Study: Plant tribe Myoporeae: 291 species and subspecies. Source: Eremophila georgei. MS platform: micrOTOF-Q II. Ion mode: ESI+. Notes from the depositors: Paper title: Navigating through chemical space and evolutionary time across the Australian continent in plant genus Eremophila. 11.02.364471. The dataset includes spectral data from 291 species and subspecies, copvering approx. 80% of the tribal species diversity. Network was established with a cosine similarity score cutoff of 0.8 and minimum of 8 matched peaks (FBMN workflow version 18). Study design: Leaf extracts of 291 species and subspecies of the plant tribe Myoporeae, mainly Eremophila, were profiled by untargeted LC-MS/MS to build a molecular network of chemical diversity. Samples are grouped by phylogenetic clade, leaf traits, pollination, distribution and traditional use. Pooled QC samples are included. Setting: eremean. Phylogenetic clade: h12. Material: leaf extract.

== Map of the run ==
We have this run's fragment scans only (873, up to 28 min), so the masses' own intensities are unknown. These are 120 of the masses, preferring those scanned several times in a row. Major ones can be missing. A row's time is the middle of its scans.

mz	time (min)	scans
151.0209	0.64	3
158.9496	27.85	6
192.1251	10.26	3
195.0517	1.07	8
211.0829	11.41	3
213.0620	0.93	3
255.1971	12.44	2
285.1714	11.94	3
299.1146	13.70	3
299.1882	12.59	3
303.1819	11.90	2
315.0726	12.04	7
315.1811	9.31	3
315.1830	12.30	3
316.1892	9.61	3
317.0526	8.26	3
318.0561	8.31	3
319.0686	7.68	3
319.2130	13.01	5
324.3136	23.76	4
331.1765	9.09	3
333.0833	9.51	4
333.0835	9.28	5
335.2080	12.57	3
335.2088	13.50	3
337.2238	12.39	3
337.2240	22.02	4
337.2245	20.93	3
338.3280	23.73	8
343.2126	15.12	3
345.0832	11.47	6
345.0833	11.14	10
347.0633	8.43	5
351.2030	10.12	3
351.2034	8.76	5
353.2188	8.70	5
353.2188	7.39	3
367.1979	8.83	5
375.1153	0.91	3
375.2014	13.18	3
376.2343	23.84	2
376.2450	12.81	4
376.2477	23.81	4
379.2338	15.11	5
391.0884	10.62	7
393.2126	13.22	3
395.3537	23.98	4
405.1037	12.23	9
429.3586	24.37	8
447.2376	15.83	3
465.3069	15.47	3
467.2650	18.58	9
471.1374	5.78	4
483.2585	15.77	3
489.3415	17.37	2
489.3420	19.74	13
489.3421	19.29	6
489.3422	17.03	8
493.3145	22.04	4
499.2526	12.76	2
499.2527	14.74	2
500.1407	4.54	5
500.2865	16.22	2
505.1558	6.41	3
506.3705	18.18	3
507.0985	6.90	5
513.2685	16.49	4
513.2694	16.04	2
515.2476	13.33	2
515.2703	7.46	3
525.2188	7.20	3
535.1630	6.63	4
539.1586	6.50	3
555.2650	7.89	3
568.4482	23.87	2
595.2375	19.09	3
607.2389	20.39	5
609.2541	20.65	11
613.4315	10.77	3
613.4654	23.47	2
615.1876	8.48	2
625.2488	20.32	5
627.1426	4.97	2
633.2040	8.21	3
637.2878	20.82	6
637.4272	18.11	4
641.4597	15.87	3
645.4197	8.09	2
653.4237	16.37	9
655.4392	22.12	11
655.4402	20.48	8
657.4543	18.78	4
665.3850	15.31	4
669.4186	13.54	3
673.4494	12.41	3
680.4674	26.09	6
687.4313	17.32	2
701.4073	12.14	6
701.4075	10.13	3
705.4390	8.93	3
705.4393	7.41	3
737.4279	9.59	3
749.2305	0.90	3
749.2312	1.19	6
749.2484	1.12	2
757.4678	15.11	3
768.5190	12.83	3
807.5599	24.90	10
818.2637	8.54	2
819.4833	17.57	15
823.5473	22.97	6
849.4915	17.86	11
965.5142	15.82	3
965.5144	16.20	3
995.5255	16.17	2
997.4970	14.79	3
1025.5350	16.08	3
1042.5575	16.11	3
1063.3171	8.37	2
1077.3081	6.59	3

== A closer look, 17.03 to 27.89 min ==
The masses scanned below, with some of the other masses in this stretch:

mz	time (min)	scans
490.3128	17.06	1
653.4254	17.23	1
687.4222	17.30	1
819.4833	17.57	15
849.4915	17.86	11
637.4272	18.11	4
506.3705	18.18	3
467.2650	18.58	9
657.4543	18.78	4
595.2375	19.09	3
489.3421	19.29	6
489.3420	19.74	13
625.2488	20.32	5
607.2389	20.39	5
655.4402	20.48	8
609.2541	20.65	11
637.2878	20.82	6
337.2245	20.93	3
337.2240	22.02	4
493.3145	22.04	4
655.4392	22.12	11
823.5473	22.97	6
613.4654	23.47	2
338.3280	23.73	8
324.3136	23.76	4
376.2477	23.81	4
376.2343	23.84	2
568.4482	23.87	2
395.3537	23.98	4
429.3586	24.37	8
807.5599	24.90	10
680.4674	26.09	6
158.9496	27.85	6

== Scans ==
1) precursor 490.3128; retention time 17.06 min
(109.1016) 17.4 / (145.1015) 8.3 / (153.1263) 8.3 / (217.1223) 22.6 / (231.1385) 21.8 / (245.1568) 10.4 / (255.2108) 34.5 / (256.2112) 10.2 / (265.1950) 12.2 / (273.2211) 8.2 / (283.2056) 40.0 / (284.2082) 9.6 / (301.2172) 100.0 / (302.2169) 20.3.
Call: Best ion formula, uncertain: C28H44NO6+. Confidence 0.59.
Peak assignments: 109.1016 C8H13+ | 145.1015 C11H13+ | 153.1263 C10H17O+ | 217.1223 C14H17O2+ | 231.1385 C15H19O2+ | 255.2108 C19H27+ | 265.1950 C20H25+ | 273.2211 C19H29O+ | 283.2056 C20H27O+ | 301.2172 C20H29O2+

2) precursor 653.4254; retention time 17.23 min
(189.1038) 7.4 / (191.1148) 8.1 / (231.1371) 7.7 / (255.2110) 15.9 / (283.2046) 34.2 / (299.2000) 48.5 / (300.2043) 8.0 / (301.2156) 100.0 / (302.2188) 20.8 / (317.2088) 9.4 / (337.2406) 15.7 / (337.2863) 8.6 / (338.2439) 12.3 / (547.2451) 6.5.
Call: Best ion formula, uncertain: C36H61O10+. Confidence 0.69.
Peak assignments: 231.1371 C15H19O2+ | 255.2110 C19H27+ | 283.2046 C20H27O+ | 299.2000 C20H27O2+ | 301.2156 C20H29O2+ | 317.2088 C20H29O3+ | 337.2406 C20H33O4+ | 337.2863 C25H37+

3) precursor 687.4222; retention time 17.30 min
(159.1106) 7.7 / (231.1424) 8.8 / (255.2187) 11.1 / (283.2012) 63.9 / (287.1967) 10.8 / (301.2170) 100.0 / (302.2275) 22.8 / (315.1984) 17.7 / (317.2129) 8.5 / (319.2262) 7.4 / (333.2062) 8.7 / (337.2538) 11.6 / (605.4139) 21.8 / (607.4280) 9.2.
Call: Best ion formula, uncertain: C36H64O10P+. Confidence 0.80.
Peak assignments: 283.2012 C13H32O4P+ | 301.2170 C20H29O2+ | 315.1984 C20H27O3+ | 317.2129 C20H29O3+ | 319.2262 C20H31O3+ | 333.2062 C20H29O4+ | 605.4139 C32H62O8P+ loss of C4H2O2

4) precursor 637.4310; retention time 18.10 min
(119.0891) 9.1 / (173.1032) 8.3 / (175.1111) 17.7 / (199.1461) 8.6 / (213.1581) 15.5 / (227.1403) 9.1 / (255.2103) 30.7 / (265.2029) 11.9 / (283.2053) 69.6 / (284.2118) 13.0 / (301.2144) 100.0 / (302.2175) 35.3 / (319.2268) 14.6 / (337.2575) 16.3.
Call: Best ion formula, uncertain: C36H61O9+. Confidence 0.59.
Peak assignments: 175.1111 C12H15O+ | 199.1461 C15H19+ | 227.1403 C16H19O+ | 255.2103 C19H27+ | 265.2029 C13H29O5+ | 283.2053 C20H27O+ | 301.2144 C20H29O2+ | 319.2268 C20H31O3+ | 337.2575 C17H37O6+
Possible structures for C36H60O9 [M+H]+ (probability): 17-[16,17-Dihydroxycyclooctatinyl]-hexaketide ester, CCCC(=O)C(C)C1OC(O)(C(C)C(=O)OCC(CO)C2CCC3(C)CC4C(CO)CC(O)C4C(C)(O)CC=C23)C(C)CC1C 0.19 | none of these 0.81

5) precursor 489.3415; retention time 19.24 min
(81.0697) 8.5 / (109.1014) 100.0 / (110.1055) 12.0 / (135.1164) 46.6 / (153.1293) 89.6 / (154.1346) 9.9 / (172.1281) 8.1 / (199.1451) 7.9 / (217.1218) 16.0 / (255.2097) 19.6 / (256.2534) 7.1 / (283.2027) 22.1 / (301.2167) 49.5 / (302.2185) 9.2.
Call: C26H49O8+; most likely C26H48O8 as [M+H]+. No structure assigned. Confidence 0.74.
Peak assignments: 81.0697 C6H9+ | 109.1014 C8H13+ | 135.1164 C10H15+ | 217.1218 C14H17O2+ | 255.2097 C19H27+

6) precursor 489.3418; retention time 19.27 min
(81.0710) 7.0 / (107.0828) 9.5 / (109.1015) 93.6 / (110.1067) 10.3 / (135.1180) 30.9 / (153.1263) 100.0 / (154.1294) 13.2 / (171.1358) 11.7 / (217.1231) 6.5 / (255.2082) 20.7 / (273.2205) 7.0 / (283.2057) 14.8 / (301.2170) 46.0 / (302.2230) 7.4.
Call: C26H49O8+; most likely C26H48O8 as [M+H]+. No structure assigned. Confidence 0.74.
Peak assignments: 81.0710 C6H9+ | 109.1015 C8H13+ | 135.1180 C10H15+ | 153.1263 C10H17O+ | 171.1358 C10H19O2+ | 217.1231 C14H17O2+ | 255.2082 C19H27+

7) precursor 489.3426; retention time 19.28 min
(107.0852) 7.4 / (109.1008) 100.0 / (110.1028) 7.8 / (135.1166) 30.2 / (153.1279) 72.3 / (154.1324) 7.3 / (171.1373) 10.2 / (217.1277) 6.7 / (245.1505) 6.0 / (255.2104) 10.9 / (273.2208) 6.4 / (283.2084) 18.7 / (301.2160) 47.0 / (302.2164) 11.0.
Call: C26H49O8+; most likely C26H48O8 as [M+H]+. No structure assigned. Confidence 0.73.
Peak assignments: 107.0852 C8H11+ | 109.1008 C8H13+ | 135.1166 C10H15+ | 153.1279 C10H17O+ | 171.1373 C10H19O2+ | 245.1505 C16H21O2+ | 255.2104 C19H27+

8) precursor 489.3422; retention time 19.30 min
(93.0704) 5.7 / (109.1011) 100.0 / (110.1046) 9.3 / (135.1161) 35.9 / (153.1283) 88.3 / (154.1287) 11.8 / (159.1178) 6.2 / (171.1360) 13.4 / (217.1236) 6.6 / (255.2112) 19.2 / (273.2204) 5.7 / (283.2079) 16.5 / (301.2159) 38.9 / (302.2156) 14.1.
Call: C26H49O8+; most likely C26H48O8 as [M+H]+. No structure assigned. Confidence 0.74.
Peak assignments: 93.0704 C7H9+ | 109.1011 C8H13+ | 135.1161 C10H15+ | 153.1283 C10H17O+ | 159.1178 C12H15+ | 171.1360 C10H19O2+ | 217.1236 C14H17O2+ | 255.2112 C19H27+

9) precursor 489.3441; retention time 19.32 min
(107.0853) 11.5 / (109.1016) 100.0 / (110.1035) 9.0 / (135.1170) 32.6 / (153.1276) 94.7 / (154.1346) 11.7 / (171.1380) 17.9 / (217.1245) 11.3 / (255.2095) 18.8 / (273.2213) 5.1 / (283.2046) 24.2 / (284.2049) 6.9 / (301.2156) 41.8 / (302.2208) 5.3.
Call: C26H49O8+; most likely C26H48O8 as [M+H]+. No structure assigned. Confidence 0.74.
Peak assignments: 107.0853 C8H11+ | 109.1016 C8H13+ | 135.1170 C10H15+ | 153.1276 C10H17O+ | 171.1380 C10H19O2+ | 217.1245 C14H17O2+ | 255.2095 C19H27+

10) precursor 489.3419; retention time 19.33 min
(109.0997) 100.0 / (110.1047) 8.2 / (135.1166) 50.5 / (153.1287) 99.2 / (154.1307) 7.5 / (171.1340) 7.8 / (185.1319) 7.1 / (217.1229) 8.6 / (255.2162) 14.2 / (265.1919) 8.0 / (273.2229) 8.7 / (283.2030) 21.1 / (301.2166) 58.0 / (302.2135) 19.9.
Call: C26H49O8+; most likely C26H48O8 as [M+H]+. No structure assigned. Confidence 0.73.
Peak assignments: 109.0997 C8H13+ | 135.1166 C10H15+ | 153.1287 C10H17O+ | 185.1319 C14H17+ | 217.1229 C14H17O2+ | 265.1919 C20H25+

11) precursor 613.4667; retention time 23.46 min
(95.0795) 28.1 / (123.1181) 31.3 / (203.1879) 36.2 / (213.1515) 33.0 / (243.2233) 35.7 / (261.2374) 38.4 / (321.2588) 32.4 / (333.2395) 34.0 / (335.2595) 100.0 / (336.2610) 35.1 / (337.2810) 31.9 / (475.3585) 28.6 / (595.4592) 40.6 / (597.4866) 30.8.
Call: Best ion formula, uncertain: C35H65O8+. A better scan would help confirm this.

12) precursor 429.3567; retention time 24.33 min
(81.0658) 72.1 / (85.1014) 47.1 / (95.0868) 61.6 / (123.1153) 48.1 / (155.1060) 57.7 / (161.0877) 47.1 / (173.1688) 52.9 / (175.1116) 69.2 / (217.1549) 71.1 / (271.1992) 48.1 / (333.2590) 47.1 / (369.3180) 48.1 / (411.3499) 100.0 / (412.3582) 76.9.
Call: Best ion formula, uncertain: C25H49O5+. Confidence 0.61.
Peak assignments: 85.1014 C6H13+ | 95.0868 C7H11+ | 123.1153 C9H15+ | 155.1060 C9H15O2+ | 175.1116 C12H15O+ | 411.3499 C25H47O4+ loss of H2O

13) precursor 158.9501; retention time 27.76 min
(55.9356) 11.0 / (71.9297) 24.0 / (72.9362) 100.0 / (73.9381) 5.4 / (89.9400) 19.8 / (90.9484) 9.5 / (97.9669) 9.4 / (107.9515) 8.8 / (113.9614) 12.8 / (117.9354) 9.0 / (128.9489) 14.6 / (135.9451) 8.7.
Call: Likely inorganic or metal-containing ion. Confidence 0.80.

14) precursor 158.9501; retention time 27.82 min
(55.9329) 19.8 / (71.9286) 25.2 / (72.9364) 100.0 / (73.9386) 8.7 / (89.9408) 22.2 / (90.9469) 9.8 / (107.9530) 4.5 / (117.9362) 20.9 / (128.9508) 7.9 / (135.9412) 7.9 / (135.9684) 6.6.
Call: Likely inorganic or metal-containing ion. Confidence 0.80.

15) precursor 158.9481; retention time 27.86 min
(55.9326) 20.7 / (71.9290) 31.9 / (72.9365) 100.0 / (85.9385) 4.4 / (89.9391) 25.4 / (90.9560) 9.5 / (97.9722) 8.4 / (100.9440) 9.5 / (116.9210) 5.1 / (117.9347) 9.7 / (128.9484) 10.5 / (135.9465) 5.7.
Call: Likely inorganic or metal-containing ion. Confidence 0.80.

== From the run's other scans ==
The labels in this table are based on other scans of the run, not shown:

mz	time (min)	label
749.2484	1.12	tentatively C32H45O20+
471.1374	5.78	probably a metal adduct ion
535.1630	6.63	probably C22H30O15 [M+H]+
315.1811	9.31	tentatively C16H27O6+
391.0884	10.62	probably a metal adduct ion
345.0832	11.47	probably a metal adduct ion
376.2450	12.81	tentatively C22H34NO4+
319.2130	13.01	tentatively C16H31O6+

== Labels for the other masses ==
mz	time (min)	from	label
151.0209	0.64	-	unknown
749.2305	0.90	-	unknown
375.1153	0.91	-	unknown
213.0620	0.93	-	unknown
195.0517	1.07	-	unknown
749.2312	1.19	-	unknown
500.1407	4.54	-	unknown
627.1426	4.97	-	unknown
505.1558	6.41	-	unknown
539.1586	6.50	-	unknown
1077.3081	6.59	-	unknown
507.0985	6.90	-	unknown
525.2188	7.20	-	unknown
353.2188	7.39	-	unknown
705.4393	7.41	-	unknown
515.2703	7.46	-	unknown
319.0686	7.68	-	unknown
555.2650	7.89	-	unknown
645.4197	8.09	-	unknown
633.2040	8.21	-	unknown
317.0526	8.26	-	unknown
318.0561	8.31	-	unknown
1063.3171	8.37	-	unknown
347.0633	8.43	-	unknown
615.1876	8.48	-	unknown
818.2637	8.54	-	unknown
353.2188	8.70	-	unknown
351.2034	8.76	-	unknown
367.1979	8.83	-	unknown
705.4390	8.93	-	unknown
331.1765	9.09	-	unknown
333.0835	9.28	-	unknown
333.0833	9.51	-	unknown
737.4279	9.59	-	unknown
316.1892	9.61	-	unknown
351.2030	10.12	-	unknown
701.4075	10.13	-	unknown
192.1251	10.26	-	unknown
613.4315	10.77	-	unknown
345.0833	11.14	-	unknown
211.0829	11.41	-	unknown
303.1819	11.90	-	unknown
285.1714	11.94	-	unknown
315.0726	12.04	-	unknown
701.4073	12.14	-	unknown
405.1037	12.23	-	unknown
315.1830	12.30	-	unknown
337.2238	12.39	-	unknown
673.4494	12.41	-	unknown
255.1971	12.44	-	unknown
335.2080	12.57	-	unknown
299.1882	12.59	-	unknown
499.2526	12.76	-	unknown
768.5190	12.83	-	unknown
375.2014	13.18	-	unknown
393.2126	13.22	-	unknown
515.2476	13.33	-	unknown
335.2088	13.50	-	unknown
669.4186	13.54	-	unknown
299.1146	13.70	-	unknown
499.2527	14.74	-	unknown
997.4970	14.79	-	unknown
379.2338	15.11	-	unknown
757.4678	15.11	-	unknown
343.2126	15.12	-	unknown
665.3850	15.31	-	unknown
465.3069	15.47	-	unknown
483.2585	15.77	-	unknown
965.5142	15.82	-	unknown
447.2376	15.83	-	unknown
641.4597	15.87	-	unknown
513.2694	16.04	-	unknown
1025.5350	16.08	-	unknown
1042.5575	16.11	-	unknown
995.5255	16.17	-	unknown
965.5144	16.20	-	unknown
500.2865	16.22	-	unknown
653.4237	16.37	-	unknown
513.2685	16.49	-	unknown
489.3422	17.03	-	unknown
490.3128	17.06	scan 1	tentatively C28H44NO6+
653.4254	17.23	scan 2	tentatively C36H61O10+
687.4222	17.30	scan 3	tentatively C36H64O10P+
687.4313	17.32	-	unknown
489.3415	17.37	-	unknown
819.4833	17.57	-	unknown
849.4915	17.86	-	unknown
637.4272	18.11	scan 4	tentatively C36H61O9+
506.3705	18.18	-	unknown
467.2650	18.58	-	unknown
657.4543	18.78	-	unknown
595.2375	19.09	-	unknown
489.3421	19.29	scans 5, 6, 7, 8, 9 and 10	probably C26H48O8 [M+H]+
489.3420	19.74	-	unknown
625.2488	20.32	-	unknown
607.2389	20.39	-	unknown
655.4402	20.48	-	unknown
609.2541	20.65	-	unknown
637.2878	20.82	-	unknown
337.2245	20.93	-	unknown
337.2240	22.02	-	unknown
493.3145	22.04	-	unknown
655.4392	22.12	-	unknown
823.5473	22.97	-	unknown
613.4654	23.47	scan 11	tentatively C35H65O8+
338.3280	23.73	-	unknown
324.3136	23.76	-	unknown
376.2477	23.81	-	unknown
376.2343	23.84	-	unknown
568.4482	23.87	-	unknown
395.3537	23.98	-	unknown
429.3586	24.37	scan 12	tentatively C25H49O5+
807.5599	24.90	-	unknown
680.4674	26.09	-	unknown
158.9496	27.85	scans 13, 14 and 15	probably an inorganic or metal-containing ion